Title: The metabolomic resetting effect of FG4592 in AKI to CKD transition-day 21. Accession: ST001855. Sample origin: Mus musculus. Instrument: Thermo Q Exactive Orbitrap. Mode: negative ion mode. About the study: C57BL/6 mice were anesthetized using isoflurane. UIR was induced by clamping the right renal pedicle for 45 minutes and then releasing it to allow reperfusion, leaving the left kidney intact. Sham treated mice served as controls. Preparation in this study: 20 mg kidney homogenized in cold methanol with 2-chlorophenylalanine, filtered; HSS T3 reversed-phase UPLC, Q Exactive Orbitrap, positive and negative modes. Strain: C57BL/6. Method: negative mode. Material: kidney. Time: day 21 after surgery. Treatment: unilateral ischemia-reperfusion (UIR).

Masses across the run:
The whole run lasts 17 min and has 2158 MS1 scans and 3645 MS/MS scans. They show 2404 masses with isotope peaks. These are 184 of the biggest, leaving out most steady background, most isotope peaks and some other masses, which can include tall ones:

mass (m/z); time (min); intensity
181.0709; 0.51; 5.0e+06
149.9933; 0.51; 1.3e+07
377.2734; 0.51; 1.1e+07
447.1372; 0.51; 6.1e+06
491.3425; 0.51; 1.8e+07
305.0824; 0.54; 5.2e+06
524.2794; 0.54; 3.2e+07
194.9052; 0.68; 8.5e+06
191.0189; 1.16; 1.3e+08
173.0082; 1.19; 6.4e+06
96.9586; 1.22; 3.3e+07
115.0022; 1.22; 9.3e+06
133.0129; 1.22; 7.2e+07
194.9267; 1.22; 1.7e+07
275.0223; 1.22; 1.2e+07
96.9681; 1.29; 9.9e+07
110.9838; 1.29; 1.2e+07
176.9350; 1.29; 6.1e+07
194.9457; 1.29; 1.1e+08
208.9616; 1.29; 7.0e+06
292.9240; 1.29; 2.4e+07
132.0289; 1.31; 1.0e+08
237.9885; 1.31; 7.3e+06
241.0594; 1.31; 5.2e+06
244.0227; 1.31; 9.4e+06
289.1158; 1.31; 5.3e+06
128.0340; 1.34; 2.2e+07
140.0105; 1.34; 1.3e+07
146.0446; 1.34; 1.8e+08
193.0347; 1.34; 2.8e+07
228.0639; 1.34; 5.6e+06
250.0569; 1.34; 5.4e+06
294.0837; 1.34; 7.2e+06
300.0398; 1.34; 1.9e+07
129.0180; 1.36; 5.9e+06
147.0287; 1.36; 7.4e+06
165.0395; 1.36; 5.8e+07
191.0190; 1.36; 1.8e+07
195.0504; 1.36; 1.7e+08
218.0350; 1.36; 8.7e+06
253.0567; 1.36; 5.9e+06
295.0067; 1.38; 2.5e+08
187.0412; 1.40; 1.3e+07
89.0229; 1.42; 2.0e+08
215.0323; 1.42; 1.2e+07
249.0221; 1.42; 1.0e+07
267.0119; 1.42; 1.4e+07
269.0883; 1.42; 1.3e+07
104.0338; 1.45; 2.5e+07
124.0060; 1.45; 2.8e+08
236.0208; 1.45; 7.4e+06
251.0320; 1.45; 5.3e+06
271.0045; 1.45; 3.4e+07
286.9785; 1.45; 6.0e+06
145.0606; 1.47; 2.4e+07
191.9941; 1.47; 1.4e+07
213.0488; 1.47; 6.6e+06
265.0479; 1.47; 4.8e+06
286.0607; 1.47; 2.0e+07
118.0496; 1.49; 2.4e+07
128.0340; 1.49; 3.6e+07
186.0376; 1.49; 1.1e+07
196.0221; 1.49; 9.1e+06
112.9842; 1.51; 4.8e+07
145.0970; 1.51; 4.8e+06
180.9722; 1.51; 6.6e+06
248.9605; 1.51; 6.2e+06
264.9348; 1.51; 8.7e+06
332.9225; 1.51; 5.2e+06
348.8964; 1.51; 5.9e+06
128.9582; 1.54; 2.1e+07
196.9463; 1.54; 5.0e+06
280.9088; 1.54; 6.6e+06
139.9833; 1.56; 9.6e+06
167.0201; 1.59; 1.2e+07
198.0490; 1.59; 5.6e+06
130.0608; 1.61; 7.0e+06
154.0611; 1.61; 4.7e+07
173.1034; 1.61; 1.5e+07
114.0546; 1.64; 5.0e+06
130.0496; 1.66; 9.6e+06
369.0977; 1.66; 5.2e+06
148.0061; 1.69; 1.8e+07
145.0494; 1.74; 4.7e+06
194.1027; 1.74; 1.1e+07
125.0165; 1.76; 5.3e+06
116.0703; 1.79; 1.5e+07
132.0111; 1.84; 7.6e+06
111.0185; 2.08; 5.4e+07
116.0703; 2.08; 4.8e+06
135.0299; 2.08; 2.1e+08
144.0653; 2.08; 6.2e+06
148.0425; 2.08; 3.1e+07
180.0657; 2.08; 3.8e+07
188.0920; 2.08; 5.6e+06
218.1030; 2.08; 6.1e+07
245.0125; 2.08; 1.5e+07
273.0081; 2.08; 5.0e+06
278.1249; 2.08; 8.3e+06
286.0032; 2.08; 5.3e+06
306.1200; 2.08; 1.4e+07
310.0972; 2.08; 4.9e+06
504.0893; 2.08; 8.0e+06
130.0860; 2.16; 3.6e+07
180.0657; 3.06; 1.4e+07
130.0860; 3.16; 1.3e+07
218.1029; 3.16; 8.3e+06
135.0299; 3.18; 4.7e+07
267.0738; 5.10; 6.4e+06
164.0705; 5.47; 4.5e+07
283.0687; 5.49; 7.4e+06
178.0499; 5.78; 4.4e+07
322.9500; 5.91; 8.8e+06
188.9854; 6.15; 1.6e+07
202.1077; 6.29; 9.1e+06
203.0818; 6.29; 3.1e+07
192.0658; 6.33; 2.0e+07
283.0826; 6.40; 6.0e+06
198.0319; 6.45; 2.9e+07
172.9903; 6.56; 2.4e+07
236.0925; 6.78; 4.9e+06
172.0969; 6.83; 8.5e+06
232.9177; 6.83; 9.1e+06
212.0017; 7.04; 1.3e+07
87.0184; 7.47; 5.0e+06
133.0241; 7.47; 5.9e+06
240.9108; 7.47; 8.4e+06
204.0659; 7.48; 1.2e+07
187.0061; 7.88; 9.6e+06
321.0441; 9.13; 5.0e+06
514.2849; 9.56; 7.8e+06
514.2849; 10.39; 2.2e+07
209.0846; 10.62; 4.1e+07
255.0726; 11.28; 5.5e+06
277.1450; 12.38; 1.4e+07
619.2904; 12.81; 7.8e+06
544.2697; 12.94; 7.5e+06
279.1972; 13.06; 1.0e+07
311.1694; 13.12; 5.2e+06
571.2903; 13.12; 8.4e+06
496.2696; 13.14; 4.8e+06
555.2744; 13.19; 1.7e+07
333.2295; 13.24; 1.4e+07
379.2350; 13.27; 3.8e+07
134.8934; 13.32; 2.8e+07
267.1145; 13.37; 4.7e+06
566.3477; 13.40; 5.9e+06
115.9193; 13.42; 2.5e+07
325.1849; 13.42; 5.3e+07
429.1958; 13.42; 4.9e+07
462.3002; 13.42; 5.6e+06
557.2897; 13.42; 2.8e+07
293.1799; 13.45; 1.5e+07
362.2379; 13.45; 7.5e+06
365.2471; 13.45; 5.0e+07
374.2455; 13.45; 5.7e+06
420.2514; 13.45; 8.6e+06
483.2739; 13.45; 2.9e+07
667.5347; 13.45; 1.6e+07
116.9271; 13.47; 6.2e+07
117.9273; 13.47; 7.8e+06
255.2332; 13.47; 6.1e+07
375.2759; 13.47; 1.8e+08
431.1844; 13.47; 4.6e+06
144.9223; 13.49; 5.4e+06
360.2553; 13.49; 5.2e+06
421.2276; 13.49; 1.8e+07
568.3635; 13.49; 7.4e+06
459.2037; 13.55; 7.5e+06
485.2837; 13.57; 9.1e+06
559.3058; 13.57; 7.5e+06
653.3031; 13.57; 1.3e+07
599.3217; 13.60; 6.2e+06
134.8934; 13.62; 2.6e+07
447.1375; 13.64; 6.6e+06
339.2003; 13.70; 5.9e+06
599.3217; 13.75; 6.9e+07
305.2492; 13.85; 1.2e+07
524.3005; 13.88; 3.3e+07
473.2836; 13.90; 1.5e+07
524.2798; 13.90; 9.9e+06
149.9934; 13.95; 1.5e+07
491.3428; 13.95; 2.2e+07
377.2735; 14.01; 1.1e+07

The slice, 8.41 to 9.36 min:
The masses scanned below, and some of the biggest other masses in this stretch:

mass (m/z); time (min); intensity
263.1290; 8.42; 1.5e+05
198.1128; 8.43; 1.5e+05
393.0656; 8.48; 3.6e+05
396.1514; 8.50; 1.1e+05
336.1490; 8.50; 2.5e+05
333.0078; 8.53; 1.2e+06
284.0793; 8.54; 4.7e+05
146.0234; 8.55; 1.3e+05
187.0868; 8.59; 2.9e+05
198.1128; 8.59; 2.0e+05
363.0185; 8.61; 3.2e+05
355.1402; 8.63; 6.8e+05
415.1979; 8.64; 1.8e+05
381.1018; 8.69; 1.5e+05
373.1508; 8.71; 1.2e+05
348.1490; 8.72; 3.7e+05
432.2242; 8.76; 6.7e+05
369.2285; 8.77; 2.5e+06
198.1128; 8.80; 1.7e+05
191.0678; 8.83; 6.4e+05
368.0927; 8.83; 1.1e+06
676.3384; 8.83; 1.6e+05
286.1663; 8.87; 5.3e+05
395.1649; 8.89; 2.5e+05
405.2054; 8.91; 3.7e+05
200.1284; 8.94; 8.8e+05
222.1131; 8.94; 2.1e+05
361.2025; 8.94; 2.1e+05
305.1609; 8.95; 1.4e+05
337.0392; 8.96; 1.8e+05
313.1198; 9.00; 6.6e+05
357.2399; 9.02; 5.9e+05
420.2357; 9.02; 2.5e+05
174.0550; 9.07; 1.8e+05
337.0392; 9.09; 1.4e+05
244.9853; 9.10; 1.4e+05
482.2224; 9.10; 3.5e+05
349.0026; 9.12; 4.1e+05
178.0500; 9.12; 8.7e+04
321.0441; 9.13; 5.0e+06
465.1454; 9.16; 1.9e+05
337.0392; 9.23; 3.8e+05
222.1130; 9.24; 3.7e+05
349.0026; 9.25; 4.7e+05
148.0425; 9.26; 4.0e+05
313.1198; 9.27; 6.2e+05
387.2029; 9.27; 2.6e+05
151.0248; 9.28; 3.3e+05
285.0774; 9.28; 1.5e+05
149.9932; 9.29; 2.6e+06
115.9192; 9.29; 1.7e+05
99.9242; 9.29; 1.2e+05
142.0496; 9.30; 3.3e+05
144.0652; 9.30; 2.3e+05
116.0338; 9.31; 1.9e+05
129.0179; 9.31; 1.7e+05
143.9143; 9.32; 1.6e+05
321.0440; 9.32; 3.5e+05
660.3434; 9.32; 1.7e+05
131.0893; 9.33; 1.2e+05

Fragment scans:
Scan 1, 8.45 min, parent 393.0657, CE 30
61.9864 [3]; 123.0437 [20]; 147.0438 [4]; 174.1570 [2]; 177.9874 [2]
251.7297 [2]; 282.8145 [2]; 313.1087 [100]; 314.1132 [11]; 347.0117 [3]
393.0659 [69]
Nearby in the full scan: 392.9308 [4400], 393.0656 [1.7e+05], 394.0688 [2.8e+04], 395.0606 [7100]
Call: Ion C18H17O8S-, likely [M-H]- of C18H18O8S; structure open. Estimated probability 0.95.
Assigned peaks:
  123.0437 = C7H7O2-
  313.1087 = C18H17O5- (SO3 lost)

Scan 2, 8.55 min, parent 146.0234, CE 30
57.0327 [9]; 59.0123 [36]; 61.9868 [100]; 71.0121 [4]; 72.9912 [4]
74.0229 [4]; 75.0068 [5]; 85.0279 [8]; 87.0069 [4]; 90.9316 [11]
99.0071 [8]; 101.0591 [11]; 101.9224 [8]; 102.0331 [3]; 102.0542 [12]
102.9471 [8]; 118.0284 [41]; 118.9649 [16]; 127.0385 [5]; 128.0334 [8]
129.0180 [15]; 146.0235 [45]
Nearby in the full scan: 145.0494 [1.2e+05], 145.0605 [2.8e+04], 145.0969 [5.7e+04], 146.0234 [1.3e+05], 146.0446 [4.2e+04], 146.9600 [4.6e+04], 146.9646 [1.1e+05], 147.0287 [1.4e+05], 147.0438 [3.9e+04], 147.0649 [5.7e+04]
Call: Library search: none. No confident formula. Mass differences fit CO to 118.0284.

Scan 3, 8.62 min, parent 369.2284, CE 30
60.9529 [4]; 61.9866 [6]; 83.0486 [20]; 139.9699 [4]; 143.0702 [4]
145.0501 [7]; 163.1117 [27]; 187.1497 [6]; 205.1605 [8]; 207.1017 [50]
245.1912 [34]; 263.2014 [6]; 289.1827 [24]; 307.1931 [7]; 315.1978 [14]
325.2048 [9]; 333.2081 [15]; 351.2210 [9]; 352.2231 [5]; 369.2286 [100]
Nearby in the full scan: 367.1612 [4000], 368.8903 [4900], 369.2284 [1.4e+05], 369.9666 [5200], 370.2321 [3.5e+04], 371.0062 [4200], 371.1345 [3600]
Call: [M-H]-, C20H34O6, CCCCCC(O)C=CC1C(O)CC(O)C1CC(=O)CCCCC(=O)O, 6-keto-PGF1a [level 2].
Assigned peaks:
  83.0486 = C5H7O-
  143.0702 = C7H11O3- (piece *CC(=O)CCCCC(=O)O)
  163.1117 = C11H15O-
  207.1017 = C12H15O3-
  245.1912 = C17H25O-
  263.2014 = C17H27O2-
  369.2286 = C20H33O6- precursor

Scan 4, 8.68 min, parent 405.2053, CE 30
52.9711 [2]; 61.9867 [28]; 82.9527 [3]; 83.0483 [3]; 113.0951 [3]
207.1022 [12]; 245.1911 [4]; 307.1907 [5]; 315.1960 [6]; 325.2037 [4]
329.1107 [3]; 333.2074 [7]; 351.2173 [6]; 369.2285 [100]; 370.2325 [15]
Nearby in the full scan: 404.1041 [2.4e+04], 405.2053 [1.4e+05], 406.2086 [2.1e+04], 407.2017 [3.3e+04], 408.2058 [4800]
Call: The ion is C20H34ClO6-. Estimated probability 0.90. Likely class: Fatty Acyls. Another ion of the same compound would help confirm this.
Assigned peaks:
  207.1022 = C12H15O3-
  245.1911 = C17H25O-
  307.1907 = C18H27O4-
  315.1960 = C20H27O3-
  333.2074 = C20H29O4-
  351.2173 = C20H31O5-
  369.2285 = C20H33O6- (HCl lost)

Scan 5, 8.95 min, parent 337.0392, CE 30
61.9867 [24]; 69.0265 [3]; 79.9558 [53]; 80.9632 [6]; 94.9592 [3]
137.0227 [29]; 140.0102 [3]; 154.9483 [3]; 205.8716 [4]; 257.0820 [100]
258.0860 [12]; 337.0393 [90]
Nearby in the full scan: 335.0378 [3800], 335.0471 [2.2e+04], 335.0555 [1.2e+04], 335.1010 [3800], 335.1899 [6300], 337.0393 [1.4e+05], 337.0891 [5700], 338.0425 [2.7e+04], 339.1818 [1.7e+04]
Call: The ion is C15H13O7S-. Estimated probability 0.98.
Assigned peaks:
  80.9632 = HO3S-
  137.0227 = C7H5O3-
  257.0820 = C15H13O4- (SO3 lost)
  337.0393 = C15H13O7S- precursor

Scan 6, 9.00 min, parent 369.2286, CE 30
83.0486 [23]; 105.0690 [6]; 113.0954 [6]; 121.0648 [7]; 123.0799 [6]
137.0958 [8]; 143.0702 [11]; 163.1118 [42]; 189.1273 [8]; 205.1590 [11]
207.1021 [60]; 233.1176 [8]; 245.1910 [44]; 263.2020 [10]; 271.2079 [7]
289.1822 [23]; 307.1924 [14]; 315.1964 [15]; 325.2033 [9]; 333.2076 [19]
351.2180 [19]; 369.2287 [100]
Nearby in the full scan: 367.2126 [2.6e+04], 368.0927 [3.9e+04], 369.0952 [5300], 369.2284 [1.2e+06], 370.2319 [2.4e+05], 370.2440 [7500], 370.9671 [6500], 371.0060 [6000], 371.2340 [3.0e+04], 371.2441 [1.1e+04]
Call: Neutral formula C20H34O6 ([M-H]-); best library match 6-keto-PGF1a, SMILES C(CC)CCC(O)C=CC1C(O)CC(O)C1CC(=O)CCCCC(=O)O.
Assigned peaks:
  83.0486 = C5H7O-
  105.0690 = C8H9-
  113.0954 = C7H13O-
  121.0648 = C8H9O-
  123.0799 = C8H11O-
  137.0958 = C9H13O-
  143.0702 = C7H11O3- (piece *CC(=O)CCCCC(=O)O)
  163.1118 = C11H15O-
  189.1273 = C13H17O-
  205.1590 = C14H21O-
  207.1021 = C12H15O3-
  245.1910 = C17H25O-
  263.2020 = C17H27O2-
  315.1964 = C20H27O3- (3 H2O lost)
  333.2076 = C20H29O4- (2 H2O lost)
  351.2180 = C20H31O5- (H2O lost)
  369.2287 = C20H33O6- precursor

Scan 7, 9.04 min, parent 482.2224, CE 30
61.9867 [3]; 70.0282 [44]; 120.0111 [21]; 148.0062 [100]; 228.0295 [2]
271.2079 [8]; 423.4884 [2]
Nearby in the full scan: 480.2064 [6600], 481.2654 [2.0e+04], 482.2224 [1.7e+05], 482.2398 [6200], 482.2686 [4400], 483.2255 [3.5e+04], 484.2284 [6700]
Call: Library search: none. Candidate ion formulas, none certain: C24H36NO7S-, score 0.13. Fragments with one fitting formula: 70.0282 C3H4NO-.

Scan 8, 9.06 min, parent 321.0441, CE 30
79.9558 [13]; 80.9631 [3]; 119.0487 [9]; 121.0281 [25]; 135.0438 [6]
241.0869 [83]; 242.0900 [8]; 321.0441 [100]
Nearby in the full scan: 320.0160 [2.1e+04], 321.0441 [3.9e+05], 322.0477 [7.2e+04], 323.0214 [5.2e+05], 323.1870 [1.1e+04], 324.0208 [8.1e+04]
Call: Ion C15H13O6S-, likely [M-H]- of C15H14O6S; structure open. Estimated probability 0.96.
Assigned peaks:
  119.0487 = C8H7O-
  121.0281 = C7H5O2-
  135.0438 = C8H7O2-
  241.0869 = C15H13O3- (SO3 lost)
  321.0441 = C15H13O6S- precursor
Possible structures for C15H14O6S [M-H]- (probability):
  O=S(=O)(O)Oc1ccc(C2COc3cc(O)ccc3C2)cc1: 0.50
  O=S(=O)(O)Oc1ccc2c(c1)OCC(c1ccc(O)cc1)C2 (in silico): 0.03
  other: 0.47

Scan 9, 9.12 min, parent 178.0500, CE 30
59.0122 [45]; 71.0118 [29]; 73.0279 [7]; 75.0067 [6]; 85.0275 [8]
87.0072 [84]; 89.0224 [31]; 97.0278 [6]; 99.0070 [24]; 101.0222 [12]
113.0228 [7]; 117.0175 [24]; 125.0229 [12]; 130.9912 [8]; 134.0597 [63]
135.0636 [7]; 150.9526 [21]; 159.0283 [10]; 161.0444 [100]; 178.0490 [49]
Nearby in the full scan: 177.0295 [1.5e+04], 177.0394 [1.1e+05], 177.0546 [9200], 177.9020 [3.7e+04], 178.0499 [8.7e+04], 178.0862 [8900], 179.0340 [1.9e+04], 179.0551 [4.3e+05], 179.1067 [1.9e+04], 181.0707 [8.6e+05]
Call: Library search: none. No confident formula. Mass differences fit CO2 to 134.0597. Fragments with one fitting formula: 71.0118 C3H3O2-, 59.0122 C2H3O2-.

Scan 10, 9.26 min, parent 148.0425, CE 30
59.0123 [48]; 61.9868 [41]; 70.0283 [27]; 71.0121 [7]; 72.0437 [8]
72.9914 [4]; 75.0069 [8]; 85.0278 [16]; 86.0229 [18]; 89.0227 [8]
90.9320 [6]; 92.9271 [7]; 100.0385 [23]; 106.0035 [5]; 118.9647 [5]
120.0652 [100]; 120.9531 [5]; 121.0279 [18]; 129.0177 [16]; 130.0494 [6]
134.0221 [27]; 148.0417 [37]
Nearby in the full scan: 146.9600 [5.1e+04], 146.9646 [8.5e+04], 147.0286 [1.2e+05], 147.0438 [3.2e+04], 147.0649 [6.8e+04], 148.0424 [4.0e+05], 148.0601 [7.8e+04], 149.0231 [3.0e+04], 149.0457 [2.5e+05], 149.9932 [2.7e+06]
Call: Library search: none. No confident formula. Mass differences fit CH4S to 100.0385. Fragments with one fitting formula: 86.0229 C3H4NO2-, 72.0437 C3H6NO-, 71.0121 C3H3O2-, 70.0283 C3H4NO-, 59.0123 C2H3O2-.

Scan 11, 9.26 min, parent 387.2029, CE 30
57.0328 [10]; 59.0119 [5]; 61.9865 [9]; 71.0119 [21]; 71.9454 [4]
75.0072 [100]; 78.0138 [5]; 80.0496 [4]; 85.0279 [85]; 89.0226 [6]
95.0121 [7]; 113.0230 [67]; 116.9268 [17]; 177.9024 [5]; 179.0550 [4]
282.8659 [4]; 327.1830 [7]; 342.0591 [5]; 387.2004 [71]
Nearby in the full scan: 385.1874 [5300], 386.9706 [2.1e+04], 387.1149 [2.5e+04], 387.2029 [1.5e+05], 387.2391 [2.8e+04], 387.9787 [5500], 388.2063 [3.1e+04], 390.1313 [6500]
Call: Ion C19H31O8-, likely [M-H]- of C19H32O8; structure open. Estimated probability 0.94.
Assigned peaks:
  57.0328 = C3H5O-
  59.0119 = C2H3O2-
  71.0119 = C3H3O2-
  75.0072 = C2H3O3-
  85.0279 = C4H5O2-
  89.0226 = C3H5O3-
  95.0121 = C5H3O2-
  113.0230 = C5H5O3-
  179.0550 = C6H11O6-
  387.2004 = C19H31O8- precursor

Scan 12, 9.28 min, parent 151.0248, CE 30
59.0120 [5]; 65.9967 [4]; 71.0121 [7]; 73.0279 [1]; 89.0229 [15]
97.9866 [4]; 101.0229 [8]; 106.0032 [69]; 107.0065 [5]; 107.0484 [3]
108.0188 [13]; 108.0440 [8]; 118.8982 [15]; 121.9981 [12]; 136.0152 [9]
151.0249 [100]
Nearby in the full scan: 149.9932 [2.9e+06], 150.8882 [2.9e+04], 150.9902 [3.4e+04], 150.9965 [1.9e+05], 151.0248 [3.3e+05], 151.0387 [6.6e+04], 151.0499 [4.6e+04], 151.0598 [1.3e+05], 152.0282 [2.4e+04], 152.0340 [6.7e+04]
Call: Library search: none. Candidate ion formulas, none certain: C5H3N4O2-, score 0.70. Under C5H3N4O2-: assigned ions: 121.9981 C4N3O2-, 108.0188 C4H2N3O-, 106.0032 C4N3O-, 65.9967 C3NO-. Mass differences fit CH3NO to 106.0032. The spectrum may be mixed.

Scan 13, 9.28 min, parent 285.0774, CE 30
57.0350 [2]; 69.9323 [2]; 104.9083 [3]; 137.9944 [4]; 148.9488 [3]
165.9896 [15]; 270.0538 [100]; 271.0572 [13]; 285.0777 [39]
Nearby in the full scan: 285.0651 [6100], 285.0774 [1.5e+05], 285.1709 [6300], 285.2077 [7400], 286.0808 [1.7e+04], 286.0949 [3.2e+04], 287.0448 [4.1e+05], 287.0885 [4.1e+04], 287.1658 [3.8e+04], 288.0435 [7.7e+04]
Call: Reads as iron adduct ion (FeC13H20NONa-). Estimated probability 0.64.

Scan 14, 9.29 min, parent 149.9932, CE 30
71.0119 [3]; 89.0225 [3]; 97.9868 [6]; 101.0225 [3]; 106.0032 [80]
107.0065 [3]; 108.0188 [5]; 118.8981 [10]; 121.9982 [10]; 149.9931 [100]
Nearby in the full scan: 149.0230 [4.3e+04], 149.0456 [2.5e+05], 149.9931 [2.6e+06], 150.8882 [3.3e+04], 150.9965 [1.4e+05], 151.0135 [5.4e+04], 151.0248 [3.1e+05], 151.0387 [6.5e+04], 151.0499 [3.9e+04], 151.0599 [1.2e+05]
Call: Ion C5N3O3-, likely [M-H]- of C5HN3O3; structure open. Estimated probability 0.86.
Assigned peaks:
  106.0032 = C4N3O- (CO2 lost)
  121.9982 = C4N3O2- (CO lost)
  149.9931 = C5N3O3- precursor
Possible structures for C5HN3O3 [M-H]- (probability):
  [1,3]oxazolo[5,4-d]pyrimidine-2,5-dione, O=C1N=CC2=NC(=O)OC2=N1: 0.06
  [1,2]oxazolo[3,4-d]pyridazine-3,7-dione, O=C1N=NC=C2C(=O)ON=C12: 0.05
  other: 0.89

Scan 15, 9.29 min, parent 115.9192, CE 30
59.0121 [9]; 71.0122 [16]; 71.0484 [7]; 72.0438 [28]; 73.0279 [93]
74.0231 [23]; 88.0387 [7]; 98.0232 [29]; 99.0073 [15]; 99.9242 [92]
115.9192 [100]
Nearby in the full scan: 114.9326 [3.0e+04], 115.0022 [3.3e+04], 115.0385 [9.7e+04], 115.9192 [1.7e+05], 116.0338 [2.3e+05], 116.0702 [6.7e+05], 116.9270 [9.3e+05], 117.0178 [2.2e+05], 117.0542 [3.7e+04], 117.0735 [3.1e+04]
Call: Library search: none. No confident formula. The spectrum may be mixed.

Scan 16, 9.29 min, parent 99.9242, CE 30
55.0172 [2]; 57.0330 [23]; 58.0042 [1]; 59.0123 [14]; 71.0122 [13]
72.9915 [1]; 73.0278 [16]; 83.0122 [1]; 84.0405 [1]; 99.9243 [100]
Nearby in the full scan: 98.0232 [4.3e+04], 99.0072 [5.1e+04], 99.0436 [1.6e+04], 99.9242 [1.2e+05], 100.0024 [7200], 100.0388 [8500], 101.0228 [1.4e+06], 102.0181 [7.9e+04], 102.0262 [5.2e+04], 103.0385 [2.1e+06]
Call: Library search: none. No confident formula.

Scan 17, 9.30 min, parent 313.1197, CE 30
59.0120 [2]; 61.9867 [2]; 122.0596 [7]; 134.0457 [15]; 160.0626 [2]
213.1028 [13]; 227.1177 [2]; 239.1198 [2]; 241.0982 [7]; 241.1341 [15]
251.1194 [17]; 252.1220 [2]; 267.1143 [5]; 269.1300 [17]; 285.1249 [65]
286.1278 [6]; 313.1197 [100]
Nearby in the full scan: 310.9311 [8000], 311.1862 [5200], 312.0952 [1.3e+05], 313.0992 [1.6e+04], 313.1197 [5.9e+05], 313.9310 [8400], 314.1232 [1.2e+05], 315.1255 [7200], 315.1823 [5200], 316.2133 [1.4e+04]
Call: Ion formula probably C17H17N2O4-. Estimated probability 0.83.
Assigned peaks:
  122.0596 = C7H8NO-
  134.0457 = C4H8NO4-
  213.1028 = C13H13N2O-
  241.0982 = C14H13N2O2- (C3H4O2 lost)
  241.1341 = C15H17N2O- (C2O3 lost)
  251.1194 = C16H15N2O- (CH2O3 lost)
  267.1143 = C16H15N2O2- (CH2O2 lost)
  269.1300 = C16H17N2O2- (CO2 lost)
  285.1249 = C16H17N2O3- (CO lost)
  313.1197 = C17H17N2O4- precursor

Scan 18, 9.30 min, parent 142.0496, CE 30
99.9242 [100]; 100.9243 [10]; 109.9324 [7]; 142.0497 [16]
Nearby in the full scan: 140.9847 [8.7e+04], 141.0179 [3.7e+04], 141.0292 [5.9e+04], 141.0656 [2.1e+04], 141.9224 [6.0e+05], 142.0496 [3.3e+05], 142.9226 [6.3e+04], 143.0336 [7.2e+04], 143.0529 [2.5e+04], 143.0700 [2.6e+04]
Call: Reads as inorganic or metal-containing ion. Estimated probability 0.80. The spectrum may be mixed.

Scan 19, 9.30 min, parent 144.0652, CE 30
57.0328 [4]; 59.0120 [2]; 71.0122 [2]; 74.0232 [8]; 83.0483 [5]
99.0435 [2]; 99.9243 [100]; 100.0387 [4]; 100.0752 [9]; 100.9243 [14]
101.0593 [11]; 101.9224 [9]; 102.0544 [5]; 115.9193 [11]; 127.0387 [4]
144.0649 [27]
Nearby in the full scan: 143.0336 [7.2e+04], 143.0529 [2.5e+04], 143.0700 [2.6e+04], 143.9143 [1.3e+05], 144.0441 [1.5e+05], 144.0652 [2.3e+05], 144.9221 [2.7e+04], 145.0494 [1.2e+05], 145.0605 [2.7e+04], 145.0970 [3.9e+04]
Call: The ion is C6H10NO3-. Some main peaks are unassigned, so the spectrum may be mixed. The spectrum may be mixed.

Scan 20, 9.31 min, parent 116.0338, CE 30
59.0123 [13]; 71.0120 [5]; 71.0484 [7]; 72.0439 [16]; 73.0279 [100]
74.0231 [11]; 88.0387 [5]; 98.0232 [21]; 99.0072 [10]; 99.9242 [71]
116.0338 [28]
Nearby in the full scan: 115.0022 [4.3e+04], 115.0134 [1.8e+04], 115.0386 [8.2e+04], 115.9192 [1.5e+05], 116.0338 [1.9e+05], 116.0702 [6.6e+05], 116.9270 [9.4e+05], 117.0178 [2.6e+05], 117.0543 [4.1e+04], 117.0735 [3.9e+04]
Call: Ion formula probably C4H6NO3-. Possibly formed in the source. Estimated probability 0.59. The spectrum may be mixed.
Assigned peaks:
  59.0123 = C2H3O2- (C2H3NO lost)
  71.0120 = C3H3O2- (CH3NO lost)
  72.0439 = C3H6NO- (CO2 lost)
  73.0279 = C3H5O2- (HNCO lost)
  74.0231 = C2H4NO2- (C2H2O lost)
  88.0387 = C3H6NO2- (CO lost)
  98.0232 = C4H4NO2- (H2O lost)
  99.0072 = C4H3O3- (NH3 lost)
  116.0338 = C4H6NO3- precursor

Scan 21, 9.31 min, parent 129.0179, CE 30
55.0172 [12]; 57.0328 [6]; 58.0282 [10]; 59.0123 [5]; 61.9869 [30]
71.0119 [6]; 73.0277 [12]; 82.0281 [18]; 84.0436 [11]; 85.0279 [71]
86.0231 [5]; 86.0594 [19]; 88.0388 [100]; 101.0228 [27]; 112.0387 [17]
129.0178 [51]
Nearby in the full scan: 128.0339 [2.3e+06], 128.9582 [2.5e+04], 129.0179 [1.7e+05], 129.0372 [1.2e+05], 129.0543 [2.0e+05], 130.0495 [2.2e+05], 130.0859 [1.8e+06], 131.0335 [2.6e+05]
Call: Ion formula probably C5H5O4-. Possibly formed in the source. The spectrum may be mixed.

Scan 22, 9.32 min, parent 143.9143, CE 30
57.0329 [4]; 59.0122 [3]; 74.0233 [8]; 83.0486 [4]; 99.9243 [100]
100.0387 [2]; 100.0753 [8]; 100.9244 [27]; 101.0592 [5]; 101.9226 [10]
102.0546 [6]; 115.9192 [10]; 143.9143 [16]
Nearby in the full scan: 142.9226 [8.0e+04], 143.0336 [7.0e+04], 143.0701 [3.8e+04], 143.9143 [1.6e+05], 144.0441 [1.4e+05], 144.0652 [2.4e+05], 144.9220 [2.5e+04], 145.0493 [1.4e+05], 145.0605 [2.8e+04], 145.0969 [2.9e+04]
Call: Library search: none. No confident formula. Mass differences fit CO2 to 99.9243. The spectrum may be mixed.

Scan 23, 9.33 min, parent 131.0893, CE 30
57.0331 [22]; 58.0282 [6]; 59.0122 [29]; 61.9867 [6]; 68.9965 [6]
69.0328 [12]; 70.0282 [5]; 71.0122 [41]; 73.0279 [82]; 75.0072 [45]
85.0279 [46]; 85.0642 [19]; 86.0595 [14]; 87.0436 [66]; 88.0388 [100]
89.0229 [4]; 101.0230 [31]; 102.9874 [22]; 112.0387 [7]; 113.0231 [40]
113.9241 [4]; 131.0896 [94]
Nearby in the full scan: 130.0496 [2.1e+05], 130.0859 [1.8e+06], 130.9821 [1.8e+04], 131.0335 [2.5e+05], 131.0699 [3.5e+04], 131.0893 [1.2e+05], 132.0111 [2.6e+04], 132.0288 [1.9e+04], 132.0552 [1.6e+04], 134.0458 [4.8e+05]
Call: Ion formula probably C6H12NO2-. What was isolated is the M+1 isotope of that ion. Estimated probability 0.57. The spectrum may be mixed.

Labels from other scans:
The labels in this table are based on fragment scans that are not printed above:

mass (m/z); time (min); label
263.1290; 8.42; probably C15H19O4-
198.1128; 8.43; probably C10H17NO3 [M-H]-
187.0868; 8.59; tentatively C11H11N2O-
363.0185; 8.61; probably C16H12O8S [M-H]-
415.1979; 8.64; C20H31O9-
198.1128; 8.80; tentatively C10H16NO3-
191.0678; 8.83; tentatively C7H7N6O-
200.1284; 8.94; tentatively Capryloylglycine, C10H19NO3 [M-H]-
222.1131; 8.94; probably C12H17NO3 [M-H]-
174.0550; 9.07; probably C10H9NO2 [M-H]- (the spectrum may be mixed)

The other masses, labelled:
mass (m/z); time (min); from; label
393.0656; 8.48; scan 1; probably C18H18O8S [M-H]-
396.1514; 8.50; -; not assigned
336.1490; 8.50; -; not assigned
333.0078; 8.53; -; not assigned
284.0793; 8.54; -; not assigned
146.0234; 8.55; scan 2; not assigned
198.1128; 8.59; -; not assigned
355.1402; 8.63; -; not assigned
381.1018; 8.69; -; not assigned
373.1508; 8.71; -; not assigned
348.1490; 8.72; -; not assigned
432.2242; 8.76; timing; probably [M+NO3]- of the molecule that gives 369.2285 (putatively 6-keto-PGF1a)
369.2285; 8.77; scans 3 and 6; putatively 6-keto-PGF1a, C20H34O6 [M-H]-
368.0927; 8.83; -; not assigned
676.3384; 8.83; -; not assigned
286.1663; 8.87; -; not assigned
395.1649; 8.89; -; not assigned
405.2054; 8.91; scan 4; probably C20H34ClO6-
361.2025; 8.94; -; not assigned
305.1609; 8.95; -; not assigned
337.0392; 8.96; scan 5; C15H13O7S-
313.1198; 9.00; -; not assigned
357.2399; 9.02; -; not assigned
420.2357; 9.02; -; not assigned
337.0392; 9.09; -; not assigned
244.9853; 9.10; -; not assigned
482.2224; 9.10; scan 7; not assigned
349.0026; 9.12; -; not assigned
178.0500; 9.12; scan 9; not assigned
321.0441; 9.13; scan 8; probably C15H14O6S [M-H]-
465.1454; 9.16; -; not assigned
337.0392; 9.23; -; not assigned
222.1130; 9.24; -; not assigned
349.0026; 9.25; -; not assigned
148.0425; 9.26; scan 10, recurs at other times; not assigned (perhaps background, or a peak's tail)
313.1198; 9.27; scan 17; tentatively C17H17N2O4-
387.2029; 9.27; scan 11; probably C19H32O8 [M-H]-
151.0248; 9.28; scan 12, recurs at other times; not assigned (perhaps background, or a peak's tail)
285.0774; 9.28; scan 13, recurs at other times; probably an iron adduct ion (perhaps background, or a peak's tail)
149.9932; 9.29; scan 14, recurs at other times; probably C5HN3O3 [M-H]- (perhaps background, or a peak's tail)
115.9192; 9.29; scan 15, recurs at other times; not assigned (perhaps background, or a peak's tail)
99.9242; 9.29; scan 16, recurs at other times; not assigned (perhaps background, or a peak's tail)
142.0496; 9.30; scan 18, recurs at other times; probably an inorganic or metal-containing ion (perhaps background, or a peak's tail)
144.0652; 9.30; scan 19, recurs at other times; probably C6H10NO3- (the spectrum may be mixed) (perhaps background, or a peak's tail)
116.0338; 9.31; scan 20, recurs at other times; tentatively C4H6NO3- (the spectrum may be mixed) (perhaps background, or a peak's tail)
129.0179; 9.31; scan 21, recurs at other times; tentatively C5H5O4- (the spectrum may be mixed) (perhaps background, or a peak's tail)
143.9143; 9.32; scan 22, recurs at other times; not assigned (perhaps background, or a peak's tail)
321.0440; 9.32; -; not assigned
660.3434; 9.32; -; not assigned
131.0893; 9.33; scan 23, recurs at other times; perhaps an isotope peak of C6H12NO2- (perhaps background, or a peak's tail)

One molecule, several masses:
- At 8.77 min, 2 masses probably come from one molecule, putatively 6-keto-PGF1a (C20H34O6): 369.2285 [M-H]- and 432.2242 [M+NO3]-.